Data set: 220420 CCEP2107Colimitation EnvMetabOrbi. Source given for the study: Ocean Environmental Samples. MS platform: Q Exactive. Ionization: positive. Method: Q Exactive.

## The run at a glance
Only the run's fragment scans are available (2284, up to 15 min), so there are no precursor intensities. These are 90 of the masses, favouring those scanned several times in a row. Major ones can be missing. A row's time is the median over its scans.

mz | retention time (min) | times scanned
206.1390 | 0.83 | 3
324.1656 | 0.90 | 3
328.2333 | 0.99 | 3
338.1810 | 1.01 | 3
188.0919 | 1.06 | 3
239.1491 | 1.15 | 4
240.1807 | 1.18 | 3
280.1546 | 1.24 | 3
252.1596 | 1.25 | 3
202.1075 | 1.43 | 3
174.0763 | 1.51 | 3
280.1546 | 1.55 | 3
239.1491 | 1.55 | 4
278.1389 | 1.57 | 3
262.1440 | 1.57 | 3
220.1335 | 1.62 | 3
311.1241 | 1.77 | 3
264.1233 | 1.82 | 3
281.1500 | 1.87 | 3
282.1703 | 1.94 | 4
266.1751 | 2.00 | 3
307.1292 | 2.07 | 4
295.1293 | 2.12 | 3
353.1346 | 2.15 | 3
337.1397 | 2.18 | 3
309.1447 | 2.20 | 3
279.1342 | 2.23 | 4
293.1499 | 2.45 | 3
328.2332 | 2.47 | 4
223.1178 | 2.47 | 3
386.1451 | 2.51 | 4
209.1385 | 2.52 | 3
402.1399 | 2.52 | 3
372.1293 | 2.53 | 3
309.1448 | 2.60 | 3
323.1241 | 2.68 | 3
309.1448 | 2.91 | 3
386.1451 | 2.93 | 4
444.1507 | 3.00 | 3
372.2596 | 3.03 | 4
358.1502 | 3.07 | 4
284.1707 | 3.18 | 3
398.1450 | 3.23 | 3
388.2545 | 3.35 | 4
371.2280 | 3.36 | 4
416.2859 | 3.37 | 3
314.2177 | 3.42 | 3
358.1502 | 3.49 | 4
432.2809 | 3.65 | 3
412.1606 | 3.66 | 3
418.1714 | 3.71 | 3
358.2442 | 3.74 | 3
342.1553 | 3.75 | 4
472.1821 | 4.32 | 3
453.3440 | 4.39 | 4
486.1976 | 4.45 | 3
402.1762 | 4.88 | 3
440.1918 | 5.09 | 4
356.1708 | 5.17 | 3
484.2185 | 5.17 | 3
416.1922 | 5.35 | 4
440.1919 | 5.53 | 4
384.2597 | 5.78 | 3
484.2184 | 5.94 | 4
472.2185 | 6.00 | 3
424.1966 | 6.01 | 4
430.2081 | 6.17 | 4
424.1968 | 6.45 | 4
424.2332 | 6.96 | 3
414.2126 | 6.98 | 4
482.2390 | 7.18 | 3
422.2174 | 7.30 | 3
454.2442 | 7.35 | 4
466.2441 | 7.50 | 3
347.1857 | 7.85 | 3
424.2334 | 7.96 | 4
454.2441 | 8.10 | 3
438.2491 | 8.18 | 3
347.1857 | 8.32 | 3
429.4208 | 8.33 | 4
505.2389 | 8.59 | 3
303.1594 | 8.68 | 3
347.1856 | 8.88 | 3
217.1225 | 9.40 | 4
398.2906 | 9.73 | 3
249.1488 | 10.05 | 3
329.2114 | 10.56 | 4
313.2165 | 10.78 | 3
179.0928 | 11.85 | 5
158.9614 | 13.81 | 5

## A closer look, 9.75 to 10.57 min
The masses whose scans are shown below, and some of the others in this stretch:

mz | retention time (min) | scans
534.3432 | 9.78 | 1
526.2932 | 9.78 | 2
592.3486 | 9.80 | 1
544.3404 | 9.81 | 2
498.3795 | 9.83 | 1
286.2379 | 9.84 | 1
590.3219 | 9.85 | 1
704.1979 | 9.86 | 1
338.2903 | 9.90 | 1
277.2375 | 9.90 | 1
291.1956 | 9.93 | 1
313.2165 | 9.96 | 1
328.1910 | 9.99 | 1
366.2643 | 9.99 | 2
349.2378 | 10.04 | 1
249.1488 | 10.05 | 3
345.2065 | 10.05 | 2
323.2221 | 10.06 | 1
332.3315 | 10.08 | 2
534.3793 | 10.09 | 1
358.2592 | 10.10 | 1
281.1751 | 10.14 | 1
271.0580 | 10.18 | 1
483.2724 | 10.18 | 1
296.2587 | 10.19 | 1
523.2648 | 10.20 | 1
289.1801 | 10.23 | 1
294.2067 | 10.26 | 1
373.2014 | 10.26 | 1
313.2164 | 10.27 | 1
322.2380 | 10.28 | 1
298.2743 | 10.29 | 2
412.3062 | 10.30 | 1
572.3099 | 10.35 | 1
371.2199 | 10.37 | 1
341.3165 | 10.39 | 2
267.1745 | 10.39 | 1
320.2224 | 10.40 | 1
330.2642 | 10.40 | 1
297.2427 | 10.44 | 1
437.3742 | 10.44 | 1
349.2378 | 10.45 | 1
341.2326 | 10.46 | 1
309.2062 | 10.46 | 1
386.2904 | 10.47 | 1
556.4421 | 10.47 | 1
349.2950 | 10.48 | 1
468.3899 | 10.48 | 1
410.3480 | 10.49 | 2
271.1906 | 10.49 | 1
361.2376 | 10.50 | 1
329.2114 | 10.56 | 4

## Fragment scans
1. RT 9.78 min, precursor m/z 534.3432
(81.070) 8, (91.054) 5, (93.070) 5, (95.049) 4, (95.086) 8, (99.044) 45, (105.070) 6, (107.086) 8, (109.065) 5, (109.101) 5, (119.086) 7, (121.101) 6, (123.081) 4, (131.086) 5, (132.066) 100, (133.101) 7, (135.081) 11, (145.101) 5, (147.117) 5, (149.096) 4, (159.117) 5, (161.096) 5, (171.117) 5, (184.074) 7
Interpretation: Composition C30H48NO7+; not identified further. (p = 0.97).
Assigned peaks:
- m/z 171.117 C13H15+
- m/z 161.096 C11H13O+
- m/z 159.117 C12H15+
- m/z 149.096 C10H13O+
- m/z 147.117 C11H15+
- m/z 145.101 C11H13+
- m/z 135.081 C9H11O+
- m/z 133.101 C10H13+
- m/z 132.066 C5H10NO3+
- m/z 131.086 C10H11+
- m/z 123.081 C8H11O+
- m/z 121.101 C9H13+
- m/z 119.086 C9H11+
- m/z 109.101 C8H13+
- m/z 109.065 C7H9O+
- m/z 107.086 C8H11+
- m/z 105.070 C8H9+
- m/z 99.044 C5H7O2+
- m/z 95.086 C7H11+
- m/z 95.049 C6H7O+
- m/z 93.070 C7H9+
- m/z 91.054 C7H7+
- m/z 81.070 C6H9+

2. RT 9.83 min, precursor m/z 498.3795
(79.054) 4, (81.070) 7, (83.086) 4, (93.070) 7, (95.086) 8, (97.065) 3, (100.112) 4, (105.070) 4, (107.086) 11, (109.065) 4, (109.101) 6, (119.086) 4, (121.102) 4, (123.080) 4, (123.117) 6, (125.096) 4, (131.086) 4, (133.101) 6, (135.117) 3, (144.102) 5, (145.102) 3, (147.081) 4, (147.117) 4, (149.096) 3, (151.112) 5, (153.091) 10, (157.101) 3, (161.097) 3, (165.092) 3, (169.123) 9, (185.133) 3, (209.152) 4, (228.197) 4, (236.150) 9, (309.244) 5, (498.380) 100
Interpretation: Lipid: LDGTS 18:2 (C28H51NO6, [M+H]+). Double-bond position and branching are not determined.
Assigned peaks:
- m/z 498.380 C28H52NO6+ (precursor)
- m/z 236.150 C10H22NO5+
- m/z 228.197 C13H26NO2+
- m/z 185.133 C14H17+
- m/z 169.123 C10H17O2+
- m/z 165.092 C10H13O2+
- m/z 161.097 C11H13O+
- m/z 157.101 C12H13+
- m/z 153.091 C9H13O2+
- m/z 151.112 C10H15O+
- m/z 149.096 C10H13O+
- m/z 147.117 C11H15+
- m/z 147.081 C10H11O+
- m/z 145.102 C11H13+
- m/z 144.102 C7H14NO2+
- m/z 135.117 C10H15+
- m/z 133.101 C10H13+
- m/z 131.086 C10H11+
- m/z 125.096 C8H13O+
- m/z 123.117 C9H15+
- m/z 123.080 C8H11O+
- m/z 121.102 C9H13+
- m/z 119.086 C9H11+
- m/z 109.101 C8H13+
- m/z 109.065 C7H9O+
- m/z 107.086 C8H11+
- m/z 105.070 C8H9+
- m/z 100.112 C6H14N+
- m/z 97.065 C6H9O+
- m/z 95.086 C7H11+
- m/z 93.070 C7H9+
- m/z 83.086 C6H11+
- m/z 81.070 C6H9+
- m/z 79.054 C6H7+

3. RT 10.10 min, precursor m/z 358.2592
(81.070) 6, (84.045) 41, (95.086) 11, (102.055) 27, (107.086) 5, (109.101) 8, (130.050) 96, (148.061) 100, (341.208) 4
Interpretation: C19H35NO5, [M+H]+, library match (level 2). SMILES CCCCCCCCCCCCCC(=O)NC(CCC(=O)O)C(=O)O Branching and double-bond position are not determined by this spectrum.
Assigned peaks:
- m/z 148.061 C5H10NO4+
- m/z 130.050 C5H8NO3+
- m/z 109.101 C8H13+
- m/z 102.055 C4H8NO2+
- m/z 95.086 C7H11+
- m/z 84.045 C4H6NO+
- m/z 81.070 C6H9+

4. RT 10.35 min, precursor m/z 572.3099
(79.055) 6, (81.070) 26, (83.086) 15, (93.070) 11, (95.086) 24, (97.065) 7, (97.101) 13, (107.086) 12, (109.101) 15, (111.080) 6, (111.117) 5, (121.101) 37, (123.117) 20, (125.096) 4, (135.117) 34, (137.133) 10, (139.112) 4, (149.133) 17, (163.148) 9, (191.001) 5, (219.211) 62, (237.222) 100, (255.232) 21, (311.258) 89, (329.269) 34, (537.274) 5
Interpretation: Likely the lipid SQMG 16:1 (C25H46O11S, [M+NH4]+). (p = 0.79).
Assigned peaks:
- m/z 537.274 C25H45O10S+
- m/z 329.269 C19H37O4+
- m/z 311.258 C19H35O3+
- m/z 255.232 C16H31O2+
- m/z 237.222 C16H29O+
- m/z 219.211 C16H27+
- m/z 191.001 C6H7O5S+
- m/z 163.148 C12H19+
- m/z 149.133 C11H17+
- m/z 139.112 C9H15O+
- m/z 137.133 C10H17+
- m/z 135.117 C10H15+
- m/z 125.096 C8H13O+
- m/z 123.117 C9H15+
- m/z 121.101 C9H13+
- m/z 111.117 C8H15+
- m/z 111.080 C7H11O+
- m/z 109.101 C8H13+
- m/z 107.086 C8H11+
- m/z 97.101 C7H13+
- m/z 97.065 C6H9O+
- m/z 95.086 C7H11+
- m/z 93.070 C7H9+
- m/z 83.086 C6H11+
- m/z 81.070 C6H9+
- m/z 79.055 C6H7+

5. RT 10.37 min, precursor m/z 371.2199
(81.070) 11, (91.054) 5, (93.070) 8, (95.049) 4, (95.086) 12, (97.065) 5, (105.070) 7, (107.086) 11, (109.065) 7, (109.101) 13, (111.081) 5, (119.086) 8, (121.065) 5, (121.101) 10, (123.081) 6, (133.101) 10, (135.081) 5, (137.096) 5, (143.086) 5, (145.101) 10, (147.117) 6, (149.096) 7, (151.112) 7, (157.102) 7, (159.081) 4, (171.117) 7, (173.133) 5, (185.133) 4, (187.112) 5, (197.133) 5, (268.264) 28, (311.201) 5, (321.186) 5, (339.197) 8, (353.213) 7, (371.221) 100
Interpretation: Likely formula C21H32O4 ([M+Na]+, ion C21H32NaO4+). (p = 0.89).
Assigned peaks:
- m/z 371.221 C21H32NaO4+ (precursor)
- m/z 311.201 C21H27O2+
- m/z 197.133 C15H17+
- m/z 187.112 C13H15O+
- m/z 185.133 C14H17+
- m/z 173.133 C13H17+
- m/z 171.117 C13H15+
- m/z 159.081 C11H11O+
- m/z 157.102 C12H13+
- m/z 151.112 C10H15O+
- m/z 149.096 C10H13O+
- m/z 147.117 C11H15+
- m/z 145.101 C11H13+
- m/z 143.086 C11H11+
- m/z 137.096 C9H13O+
- m/z 135.081 C9H11O+
- m/z 133.101 C10H13+
- m/z 123.081 C8H11O+
- m/z 121.101 C9H13+
- m/z 121.065 C8H9O+
- m/z 119.086 C9H11+
- m/z 111.081 C7H11O+
- m/z 109.101 C8H13+
- m/z 109.065 C7H9O+
- m/z 107.086 C8H11+
- m/z 105.070 C8H9+
- m/z 97.065 C6H9O+
- m/z 95.086 C7H11+
- m/z 95.049 C6H7O+
- m/z 93.070 C7H9+
- m/z 91.054 C7H7+
- m/z 81.070 C6H9+

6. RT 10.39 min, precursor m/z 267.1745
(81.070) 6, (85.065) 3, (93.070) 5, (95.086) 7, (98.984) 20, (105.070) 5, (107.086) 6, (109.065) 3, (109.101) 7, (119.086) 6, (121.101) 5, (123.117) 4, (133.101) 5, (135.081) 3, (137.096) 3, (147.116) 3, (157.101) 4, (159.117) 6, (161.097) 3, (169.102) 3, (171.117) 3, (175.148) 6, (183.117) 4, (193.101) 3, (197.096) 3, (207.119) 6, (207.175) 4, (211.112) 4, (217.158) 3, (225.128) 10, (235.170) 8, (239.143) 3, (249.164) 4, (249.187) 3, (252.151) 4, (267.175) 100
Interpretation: Tentative composition C19H23O+. (p = 0.51).
Assigned peaks:
- m/z 267.175 C19H23O+ (precursor)
- m/z 252.151 C18H20O+•
- m/z 249.164 C19H21+
- m/z 239.143 C17H19O+
- m/z 225.128 C16H17O+
- m/z 217.158 C15H21O+
- m/z 211.112 C15H15O+
- m/z 197.096 C14H13O+
- m/z 193.101 C15H13+
- m/z 183.117 C14H15+
- m/z 175.148 C13H19+
- m/z 171.117 C13H15+
- m/z 169.102 C13H13+
- m/z 161.097 C11H13O+
- m/z 159.117 C12H15+
- m/z 157.101 C12H13+
- m/z 137.096 C9H13O+
- m/z 135.081 C9H11O+
- m/z 133.101 C10H13+
- m/z 123.117 C9H15+
- m/z 121.101 C9H13+
- m/z 119.086 C9H11+
- m/z 109.101 C8H13+
- m/z 109.065 C7H9O+
- m/z 107.086 C8H11+
- m/z 105.070 C8H9+
- m/z 95.086 C7H11+
- m/z 93.070 C7H9+
- m/z 85.065 C5H9O+
- m/z 81.070 C6H9+

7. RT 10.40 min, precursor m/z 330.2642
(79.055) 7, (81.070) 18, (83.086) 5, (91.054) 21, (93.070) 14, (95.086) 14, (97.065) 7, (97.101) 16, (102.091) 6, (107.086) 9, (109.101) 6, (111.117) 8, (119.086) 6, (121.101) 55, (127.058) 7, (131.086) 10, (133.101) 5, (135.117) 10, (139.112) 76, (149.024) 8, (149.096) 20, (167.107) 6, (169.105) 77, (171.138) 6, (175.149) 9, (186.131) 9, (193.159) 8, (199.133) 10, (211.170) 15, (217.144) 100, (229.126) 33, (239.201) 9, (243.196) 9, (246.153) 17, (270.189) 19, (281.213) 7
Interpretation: Likely formula C18H32O4 ([M+NH4]+, ion C18H36NO4+). (p = 0.86).
Assigned peaks:
- m/z 243.196 C14H27O3+
- m/z 239.201 C15H27O2+
- m/z 217.144 C11H21O4+
- m/z 211.170 C13H23O2+
- m/z 199.133 C11H19O3+
- m/z 175.149 C13H19+
- m/z 171.138 C10H19O2+
- m/z 167.107 C10H15O2+
- m/z 149.096 C10H13O+
- m/z 139.112 C9H15O+
- m/z 135.117 C10H15+
- m/z 133.101 C10H13+
- m/z 131.086 C10H11+
- m/z 121.101 C9H13+
- m/z 119.086 C9H11+
- m/z 111.117 C8H15+
- m/z 109.101 C8H13+
- m/z 107.086 C8H11+
- m/z 97.101 C7H13+
- m/z 97.065 C6H9O+
- m/z 95.086 C7H11+
- m/z 93.070 C7H9+
- m/z 91.054 C7H7+
- m/z 83.086 C6H11+
- m/z 81.070 C6H9+
- m/z 79.055 C6H7+

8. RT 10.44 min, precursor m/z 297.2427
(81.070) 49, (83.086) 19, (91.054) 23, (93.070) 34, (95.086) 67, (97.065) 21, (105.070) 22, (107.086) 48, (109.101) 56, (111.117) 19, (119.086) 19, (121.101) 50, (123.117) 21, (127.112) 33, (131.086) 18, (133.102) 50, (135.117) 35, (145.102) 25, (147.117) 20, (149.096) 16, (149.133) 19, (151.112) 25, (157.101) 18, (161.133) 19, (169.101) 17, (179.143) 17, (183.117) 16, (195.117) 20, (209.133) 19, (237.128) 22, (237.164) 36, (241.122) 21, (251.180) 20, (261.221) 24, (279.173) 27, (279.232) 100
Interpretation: Likely the lipid FA 18:2;O (C18H32O3, [M+H]+). (p = 0.80).
Assigned peaks:
- m/z 279.232 C18H31O2+
- m/z 261.221 C18H29O+
- m/z 179.143 C12H19O+
- m/z 161.133 C12H17+
- m/z 157.101 C12H13+
- m/z 151.112 C10H15O+
- m/z 149.133 C11H17+
- m/z 149.096 C10H13O+
- m/z 147.117 C11H15+
- m/z 145.102 C11H13+
- m/z 135.117 C10H15+
- m/z 133.102 C10H13+
- m/z 131.086 C10H11+
- m/z 127.112 C8H15O+
- m/z 123.117 C9H15+
- m/z 121.101 C9H13+
- m/z 119.086 C9H11+
- m/z 111.117 C8H15+
- m/z 109.101 C8H13+
- m/z 107.086 C8H11+
- m/z 105.070 C8H9+
- m/z 97.065 C6H9O+
- m/z 95.086 C7H11+
- m/z 93.070 C7H9+
- m/z 91.054 C7H7+
- m/z 83.086 C6H11+
- m/z 81.070 C6H9+

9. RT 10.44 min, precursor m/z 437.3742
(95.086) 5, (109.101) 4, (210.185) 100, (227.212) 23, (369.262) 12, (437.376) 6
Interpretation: Composition C26H49N2O3+; not identified further. (p = 0.93).
Assigned peaks:
- m/z 437.376 C26H49N2O3+ (precursor)
- m/z 227.212 C13H27N2O+
- m/z 210.185 C13H24NO+
- m/z 109.101 C8H13+
- m/z 95.086 C7H11+

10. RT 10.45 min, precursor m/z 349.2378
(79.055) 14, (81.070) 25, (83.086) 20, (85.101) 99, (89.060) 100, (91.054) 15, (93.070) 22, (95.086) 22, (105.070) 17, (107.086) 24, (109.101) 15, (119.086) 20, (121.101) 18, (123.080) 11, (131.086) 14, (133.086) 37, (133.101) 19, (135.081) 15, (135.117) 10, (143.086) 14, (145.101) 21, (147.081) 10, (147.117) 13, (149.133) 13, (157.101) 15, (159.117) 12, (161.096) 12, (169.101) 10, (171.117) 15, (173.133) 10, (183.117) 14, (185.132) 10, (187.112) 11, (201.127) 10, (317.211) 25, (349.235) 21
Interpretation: Appears at about the same time as scan 5, and together they fit one molecule, C21H32O4, as [M+Na]+ there and [M+H]+ here. The ion is then C21H33O4+.
Chance of each structure for C21H32O4 [M+H]+:
- Alfadolone, CC12CC(=O)C3C(CCC4CC(O)CCC43C)C1CCC2C(=O)CO 0.27
- C=C1C2CCC3(C(O)CC4C5(C)CCCC4(C(OC)OC5)C3C2)C1O 0.05
- something else 0.68
Assigned peaks:
- m/z 349.235 C21H33O4+ (precursor)
- m/z 317.211 C20H29O3+
- m/z 201.127 C14H17O+
- m/z 187.112 C13H15O+
- m/z 185.132 C14H17+
- m/z 183.117 C14H15+
- m/z 173.133 C13H17+
- m/z 171.117 C13H15+
- m/z 169.101 C13H13+
- m/z 161.096 C11H13O+
- m/z 159.117 C12H15+
- m/z 157.101 C12H13+
- m/z 149.133 C11H17+
- m/z 147.117 C11H15+
- m/z 147.081 C10H11O+
- m/z 145.101 C11H13+
- m/z 143.086 C11H11+
- m/z 135.117 C10H15+
- m/z 135.081 C9H11O+
- m/z 133.101 C10H13+
- m/z 131.086 C10H11+
- m/z 123.080 C8H11O+
- m/z 121.101 C9H13+
- m/z 119.086 C9H11+
- m/z 109.101 C8H13+
- m/z 107.086 C8H11+
- m/z 105.070 C8H9+
- m/z 95.086 C7H11+
- m/z 93.070 C7H9+
- m/z 91.054 C7H7+
- m/z 85.101 C6H13+
- m/z 83.086 C6H11+
- m/z 81.070 C6H9+
- m/z 79.055 C6H7+

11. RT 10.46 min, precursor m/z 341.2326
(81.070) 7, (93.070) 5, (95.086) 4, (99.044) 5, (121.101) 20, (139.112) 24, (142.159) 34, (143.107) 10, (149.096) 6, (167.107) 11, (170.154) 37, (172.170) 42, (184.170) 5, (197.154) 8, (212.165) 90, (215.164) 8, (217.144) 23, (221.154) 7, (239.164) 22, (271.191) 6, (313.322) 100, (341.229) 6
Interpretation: Tentative composition C19H33O5+. A better scan would help confirm this. Much of the strong signal is not assigned to this ion.

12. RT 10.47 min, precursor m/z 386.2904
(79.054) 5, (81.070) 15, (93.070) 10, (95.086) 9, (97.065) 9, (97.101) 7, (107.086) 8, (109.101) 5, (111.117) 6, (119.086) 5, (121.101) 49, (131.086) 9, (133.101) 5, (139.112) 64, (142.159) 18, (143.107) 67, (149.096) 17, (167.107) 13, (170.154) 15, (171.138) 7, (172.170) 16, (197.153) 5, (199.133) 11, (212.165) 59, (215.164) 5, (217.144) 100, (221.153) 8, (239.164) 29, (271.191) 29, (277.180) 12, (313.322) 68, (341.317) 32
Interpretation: Tentative composition C21H40NO5+. (p = 0.82).
Assigned peaks:
- m/z 271.191 C15H27O4+
- m/z 239.164 C14H23O3+
- m/z 217.144 C11H21O4+
- m/z 215.164 C12H23O3+
- m/z 212.165 C12H22NO2+
- m/z 199.133 C11H19O3+
- m/z 172.170 C10H22NO+
- m/z 171.138 C10H19O2+
- m/z 170.154 C10H20NO+
- m/z 167.107 C10H15O2+
- m/z 149.096 C10H13O+
- m/z 143.107 C8H15O2+
- m/z 139.112 C9H15O+
- m/z 133.101 C10H13+
- m/z 131.086 C10H11+
- m/z 121.101 C9H13+
- m/z 119.086 C9H11+
- m/z 111.117 C8H15+
- m/z 109.101 C8H13+
- m/z 107.086 C8H11+
- m/z 97.101 C7H13+
- m/z 97.065 C6H9O+
- m/z 95.086 C7H11+
- m/z 93.070 C7H9+
- m/z 81.070 C6H9+
- m/z 79.054 C6H7+

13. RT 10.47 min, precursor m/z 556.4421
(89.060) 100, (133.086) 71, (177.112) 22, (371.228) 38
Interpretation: Likely Octaethylene glycol monododecyl ether, CCCCCCCCCCCCOCCOCCOCCOCCOCCOCCOCCOCCO or a close isomer (C28H58O9, [M+NH4]+). (p = 0.75).
Assigned peaks:
- m/z 371.228 C16H35O9+
- m/z 177.112 C8H17O4+
- m/z 133.086 C6H13O3+
- m/z 89.060 C4H9O2+

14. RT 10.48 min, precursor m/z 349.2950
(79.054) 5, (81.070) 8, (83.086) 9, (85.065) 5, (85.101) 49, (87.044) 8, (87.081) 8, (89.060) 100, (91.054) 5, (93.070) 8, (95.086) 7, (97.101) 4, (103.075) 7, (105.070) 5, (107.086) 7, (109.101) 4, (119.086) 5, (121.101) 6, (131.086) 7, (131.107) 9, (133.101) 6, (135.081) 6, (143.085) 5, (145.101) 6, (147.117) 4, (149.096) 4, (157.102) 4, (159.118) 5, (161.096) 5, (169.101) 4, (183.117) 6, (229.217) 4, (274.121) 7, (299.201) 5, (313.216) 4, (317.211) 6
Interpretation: Likely formula C19H40O5 ([M+H]+, ion C19H41O5+). (p = 0.90). Class: Organooxygen compounds. A better scan would help confirm this.
Assigned peaks:
- m/z 229.217 C14H29O2+
- m/z 159.118 C12H15+
- m/z 149.096 C10H13O+
- m/z 147.117 C11H15+
- m/z 145.101 C11H13+
- m/z 135.081 C9H11O+
- m/z 133.101 C10H13+
- m/z 131.107 C7H15O2+
- m/z 131.086 C10H11+
- m/z 121.101 C9H13+
- m/z 119.086 C9H11+
- m/z 109.101 C8H13+
- m/z 107.086 C8H11+
- m/z 105.070 C8H9+
- m/z 103.075 C5H11O2+
- m/z 97.101 C7H13+
- m/z 95.086 C7H11+
- m/z 93.070 C7H9+
- m/z 91.054 C7H7+
- m/z 87.081 C5H11O+
- m/z 87.044 C4H7O2+
- m/z 85.101 C6H13+
- m/z 85.065 C5H9O+
- m/z 83.086 C6H11+
- m/z 81.070 C6H9+
- m/z 79.054 C6H7+

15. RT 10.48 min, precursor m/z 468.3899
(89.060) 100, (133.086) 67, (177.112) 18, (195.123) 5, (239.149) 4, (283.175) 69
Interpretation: Likely formula C24H50O7 ([M+NH4]+, ion C24H54NO7+). (p = 0.84). Class: Organooxygen compounds.
Chance of each structure for C24H50O7 [M+NH4]+:
- Hexaethylene glycol monododecyl ether, CCCCCCCCCCCCOCCOCCOCCOCCOCCOCCO 0.29
- CCCCCCCCCCC(C)OCCOCCOCCOCCOCCOCCO (in silico) 0.05
- something else 0.66
Assigned peaks:
- m/z 283.175 C12H27O7+
- m/z 239.149 C10H23O6+
- m/z 195.123 C8H19O5+

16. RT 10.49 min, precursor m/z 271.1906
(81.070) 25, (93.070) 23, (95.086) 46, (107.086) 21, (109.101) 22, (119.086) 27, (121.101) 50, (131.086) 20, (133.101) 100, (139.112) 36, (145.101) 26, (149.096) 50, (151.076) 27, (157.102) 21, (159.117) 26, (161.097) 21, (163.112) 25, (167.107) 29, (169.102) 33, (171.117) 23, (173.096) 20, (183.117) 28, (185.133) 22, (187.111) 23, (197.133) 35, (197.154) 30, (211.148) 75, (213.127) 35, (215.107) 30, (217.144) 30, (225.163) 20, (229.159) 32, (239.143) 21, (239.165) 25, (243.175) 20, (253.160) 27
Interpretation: Tentative composition C15H27O4+. (p = 0.83).
Assigned peaks:
- m/z 239.165 C14H23O3+
- m/z 217.144 C11H21O4+
- m/z 197.154 C12H21O2+
- m/z 187.111 C13H15O+
- m/z 185.133 C14H17+
- m/z 183.117 C14H15+
- m/z 173.096 C12H13O+
- m/z 171.117 C13H15+
- m/z 169.102 C13H13+
- m/z 167.107 C10H15O2+
- m/z 159.117 C12H15+
- m/z 157.102 C12H13+
- m/z 149.096 C10H13O+
- m/z 145.101 C11H13+
- m/z 139.112 C9H15O+
- m/z 133.101 C10H13+
- m/z 131.086 C10H11+
- m/z 121.101 C9H13+
- m/z 119.086 C9H11+
- m/z 109.101 C8H13+
- m/z 107.086 C8H11+
- m/z 95.086 C7H11+
- m/z 93.070 C7H9+
- m/z 81.070 C6H9+

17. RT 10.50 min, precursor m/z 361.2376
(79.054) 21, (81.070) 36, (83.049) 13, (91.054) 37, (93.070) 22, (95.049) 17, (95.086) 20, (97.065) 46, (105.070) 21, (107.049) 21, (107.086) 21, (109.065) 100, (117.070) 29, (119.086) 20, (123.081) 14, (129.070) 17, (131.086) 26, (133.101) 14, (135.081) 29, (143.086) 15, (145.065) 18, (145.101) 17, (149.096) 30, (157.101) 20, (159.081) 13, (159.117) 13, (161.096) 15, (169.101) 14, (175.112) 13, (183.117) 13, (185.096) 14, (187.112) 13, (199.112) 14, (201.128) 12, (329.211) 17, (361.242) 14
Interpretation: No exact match. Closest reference: Canrenoic acid, CC12CCC(=O)C=C1C=CC1C2CCC2(C)C1CCC2(O)CCC(=O)O ([M+H]+ 359.2217), shifted by +2.0157 (+H2). (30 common, 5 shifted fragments) That gives C22H32O4 ([M+H]+). The scaffold is a hypothesis.
Assigned peaks:
- m/z 361.242 C22H33O4+ (precursor)
- m/z 187.112 C13H15O+
- m/z 183.117 C14H15+
- m/z 175.112 C12H15O+
- m/z 169.101 C13H13+
- m/z 161.096 C11H13O+
- m/z 159.117 C12H15+
- m/z 159.081 C11H11O+
- m/z 157.101 C12H13+
- m/z 149.096 C10H13O+
- m/z 145.101 C11H13+
- m/z 143.086 C11H11+
- m/z 135.081 C9H11O+
- m/z 133.101 C10H13+
- m/z 131.086 C10H11+
- m/z 129.070 C10H9+
- m/z 123.081 C8H11O+
- m/z 119.086 C9H11+
- m/z 117.070 C9H9+
- m/z 109.065 C7H9O+
- m/z 107.086 C8H11+
- m/z 107.049 C7H7O+
- m/z 105.070 C8H9+
- m/z 97.065 C6H9O+
- m/z 95.086 C7H11+
- m/z 95.049 C6H7O+
- m/z 93.070 C7H9+
- m/z 91.054 C7H7+
- m/z 83.049 C5H7O+
- m/z 81.070 C6H9+
- m/z 79.054 C6H7+

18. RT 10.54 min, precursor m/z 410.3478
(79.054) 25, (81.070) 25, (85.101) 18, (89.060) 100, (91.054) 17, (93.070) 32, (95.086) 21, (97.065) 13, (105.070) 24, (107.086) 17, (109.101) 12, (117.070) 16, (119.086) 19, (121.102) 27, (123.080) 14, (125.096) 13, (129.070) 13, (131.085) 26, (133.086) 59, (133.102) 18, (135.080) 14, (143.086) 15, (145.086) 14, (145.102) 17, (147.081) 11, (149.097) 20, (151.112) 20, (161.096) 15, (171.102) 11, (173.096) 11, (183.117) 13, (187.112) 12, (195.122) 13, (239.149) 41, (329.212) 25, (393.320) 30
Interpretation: Tentative composition C21H48NO6+. (p = 0.57).
Chance of each structure for C21H44O6 [M+NH4]+:
- 2-[2-[2-[2-(2-undecoxyethoxy)ethoxy]ethoxy]ethoxy]ethanol, CCCCCCCCCCCOCCOCCOCCOCCOCCO 0.29
- something else 0.71
Assigned peaks:
- m/z 239.149 C10H23O6+
- m/z 171.102 C9H15O3+
- m/z 161.096 C11H13O+
- m/z 151.112 C10H15O+
- m/z 149.097 C10H13O+
- m/z 147.081 C10H11O+
- m/z 145.102 C11H13+
- m/z 145.086 C7H13O3+
- m/z 143.086 C11H11+
- m/z 135.080 C9H11O+
- m/z 133.102 C10H13+
- m/z 131.085 C10H11+
- m/z 129.070 C10H9+
- m/z 125.096 C8H13O+
- m/z 123.080 C8H11O+
- m/z 121.102 C9H13+
- m/z 119.086 C9H11+
- m/z 117.070 C9H9+
- m/z 109.101 C8H13+
- m/z 107.086 C8H11+
- m/z 105.070 C8H9+
- m/z 97.065 C6H9O+
- m/z 95.086 C7H11+
- m/z 93.070 C7H9+
- m/z 91.054 C7H7+
- m/z 85.101 C6H13+
- m/z 81.070 C6H9+
- m/z 79.054 C6H7+

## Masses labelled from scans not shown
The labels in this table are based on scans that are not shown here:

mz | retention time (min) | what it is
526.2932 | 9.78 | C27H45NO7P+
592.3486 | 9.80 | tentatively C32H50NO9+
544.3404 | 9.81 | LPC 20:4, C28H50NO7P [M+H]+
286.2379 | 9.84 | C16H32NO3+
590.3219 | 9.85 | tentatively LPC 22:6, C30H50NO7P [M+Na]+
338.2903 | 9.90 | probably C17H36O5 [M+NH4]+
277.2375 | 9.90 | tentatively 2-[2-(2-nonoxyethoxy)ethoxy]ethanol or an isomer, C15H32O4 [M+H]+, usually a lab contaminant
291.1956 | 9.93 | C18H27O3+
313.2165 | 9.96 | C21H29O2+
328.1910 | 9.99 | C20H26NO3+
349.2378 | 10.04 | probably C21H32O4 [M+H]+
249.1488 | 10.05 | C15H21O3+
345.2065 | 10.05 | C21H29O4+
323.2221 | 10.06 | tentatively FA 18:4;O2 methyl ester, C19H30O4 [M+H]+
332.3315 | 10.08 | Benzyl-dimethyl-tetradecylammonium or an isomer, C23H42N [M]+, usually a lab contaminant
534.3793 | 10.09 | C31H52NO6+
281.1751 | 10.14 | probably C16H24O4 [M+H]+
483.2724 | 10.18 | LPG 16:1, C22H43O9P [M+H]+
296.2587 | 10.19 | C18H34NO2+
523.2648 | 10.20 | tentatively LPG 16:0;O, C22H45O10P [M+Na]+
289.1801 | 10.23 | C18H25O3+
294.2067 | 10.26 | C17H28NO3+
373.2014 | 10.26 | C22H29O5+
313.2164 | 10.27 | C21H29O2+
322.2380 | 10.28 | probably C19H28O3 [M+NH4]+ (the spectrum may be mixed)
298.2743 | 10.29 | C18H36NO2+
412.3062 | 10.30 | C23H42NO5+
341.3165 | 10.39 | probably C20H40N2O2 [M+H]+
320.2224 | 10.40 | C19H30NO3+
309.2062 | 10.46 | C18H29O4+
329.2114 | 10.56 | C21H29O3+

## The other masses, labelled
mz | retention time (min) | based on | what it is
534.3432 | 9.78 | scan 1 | C30H48NO7+
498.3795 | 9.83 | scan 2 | LDGTS 18:2, C28H51NO6 [M+H]+
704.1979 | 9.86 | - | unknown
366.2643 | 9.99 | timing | probably [M+NH4]+ of the molecule that gives 349.2378 (C21H32O4)
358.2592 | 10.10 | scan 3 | putatively CCCCCCCCCCCCCC(=O)NC(CCC(=O)O)C(=O)O or an isomer, C19H35NO5 [M+H]+
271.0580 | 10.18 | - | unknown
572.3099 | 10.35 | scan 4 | likely SQMG 16:1, C25H46O11S [M+NH4]+
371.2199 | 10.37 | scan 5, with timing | probably [M+Na]+ of the molecule that gives 349.2378 (C21H32O4)
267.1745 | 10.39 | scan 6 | tentatively C19H23O+
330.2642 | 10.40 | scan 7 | probably C18H32O4 [M+NH4]+
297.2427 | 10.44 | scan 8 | likely FA 18:2;O, C18H32O3 [M+H]+
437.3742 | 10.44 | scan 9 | C26H49N2O3+
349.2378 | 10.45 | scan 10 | probably C21H32O4 [M+H]+
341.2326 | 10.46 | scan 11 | tentatively C19H33O5+ (the spectrum may be mixed)
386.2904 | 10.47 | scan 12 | tentatively C21H40NO5+
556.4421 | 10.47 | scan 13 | likely Octaethylene glycol monododecyl ether or an isomer, C28H58O9 [M+NH4]+, usually a lab contaminant
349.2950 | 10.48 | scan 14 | probably C19H40O5 [M+H]+
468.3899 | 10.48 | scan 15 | probably C24H50O7 [M+NH4]+, in a PEG-type series, so probably a contaminant
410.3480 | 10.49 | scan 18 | tentatively C21H48NO6+
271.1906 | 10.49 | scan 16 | tentatively C15H27O4+
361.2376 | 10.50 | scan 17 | probably C22H32O4 [M+H]+

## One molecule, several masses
- At 10.04 min, 2 masses probably come from one molecule, C21H32O4: 349.2378 [M+H]+ and 366.2643 [M+NH4]+.
- At 10.45 min, 2 masses probably come from one molecule, C21H32O4: 349.2378 [M+H]+ and 371.2199 [M+Na]+.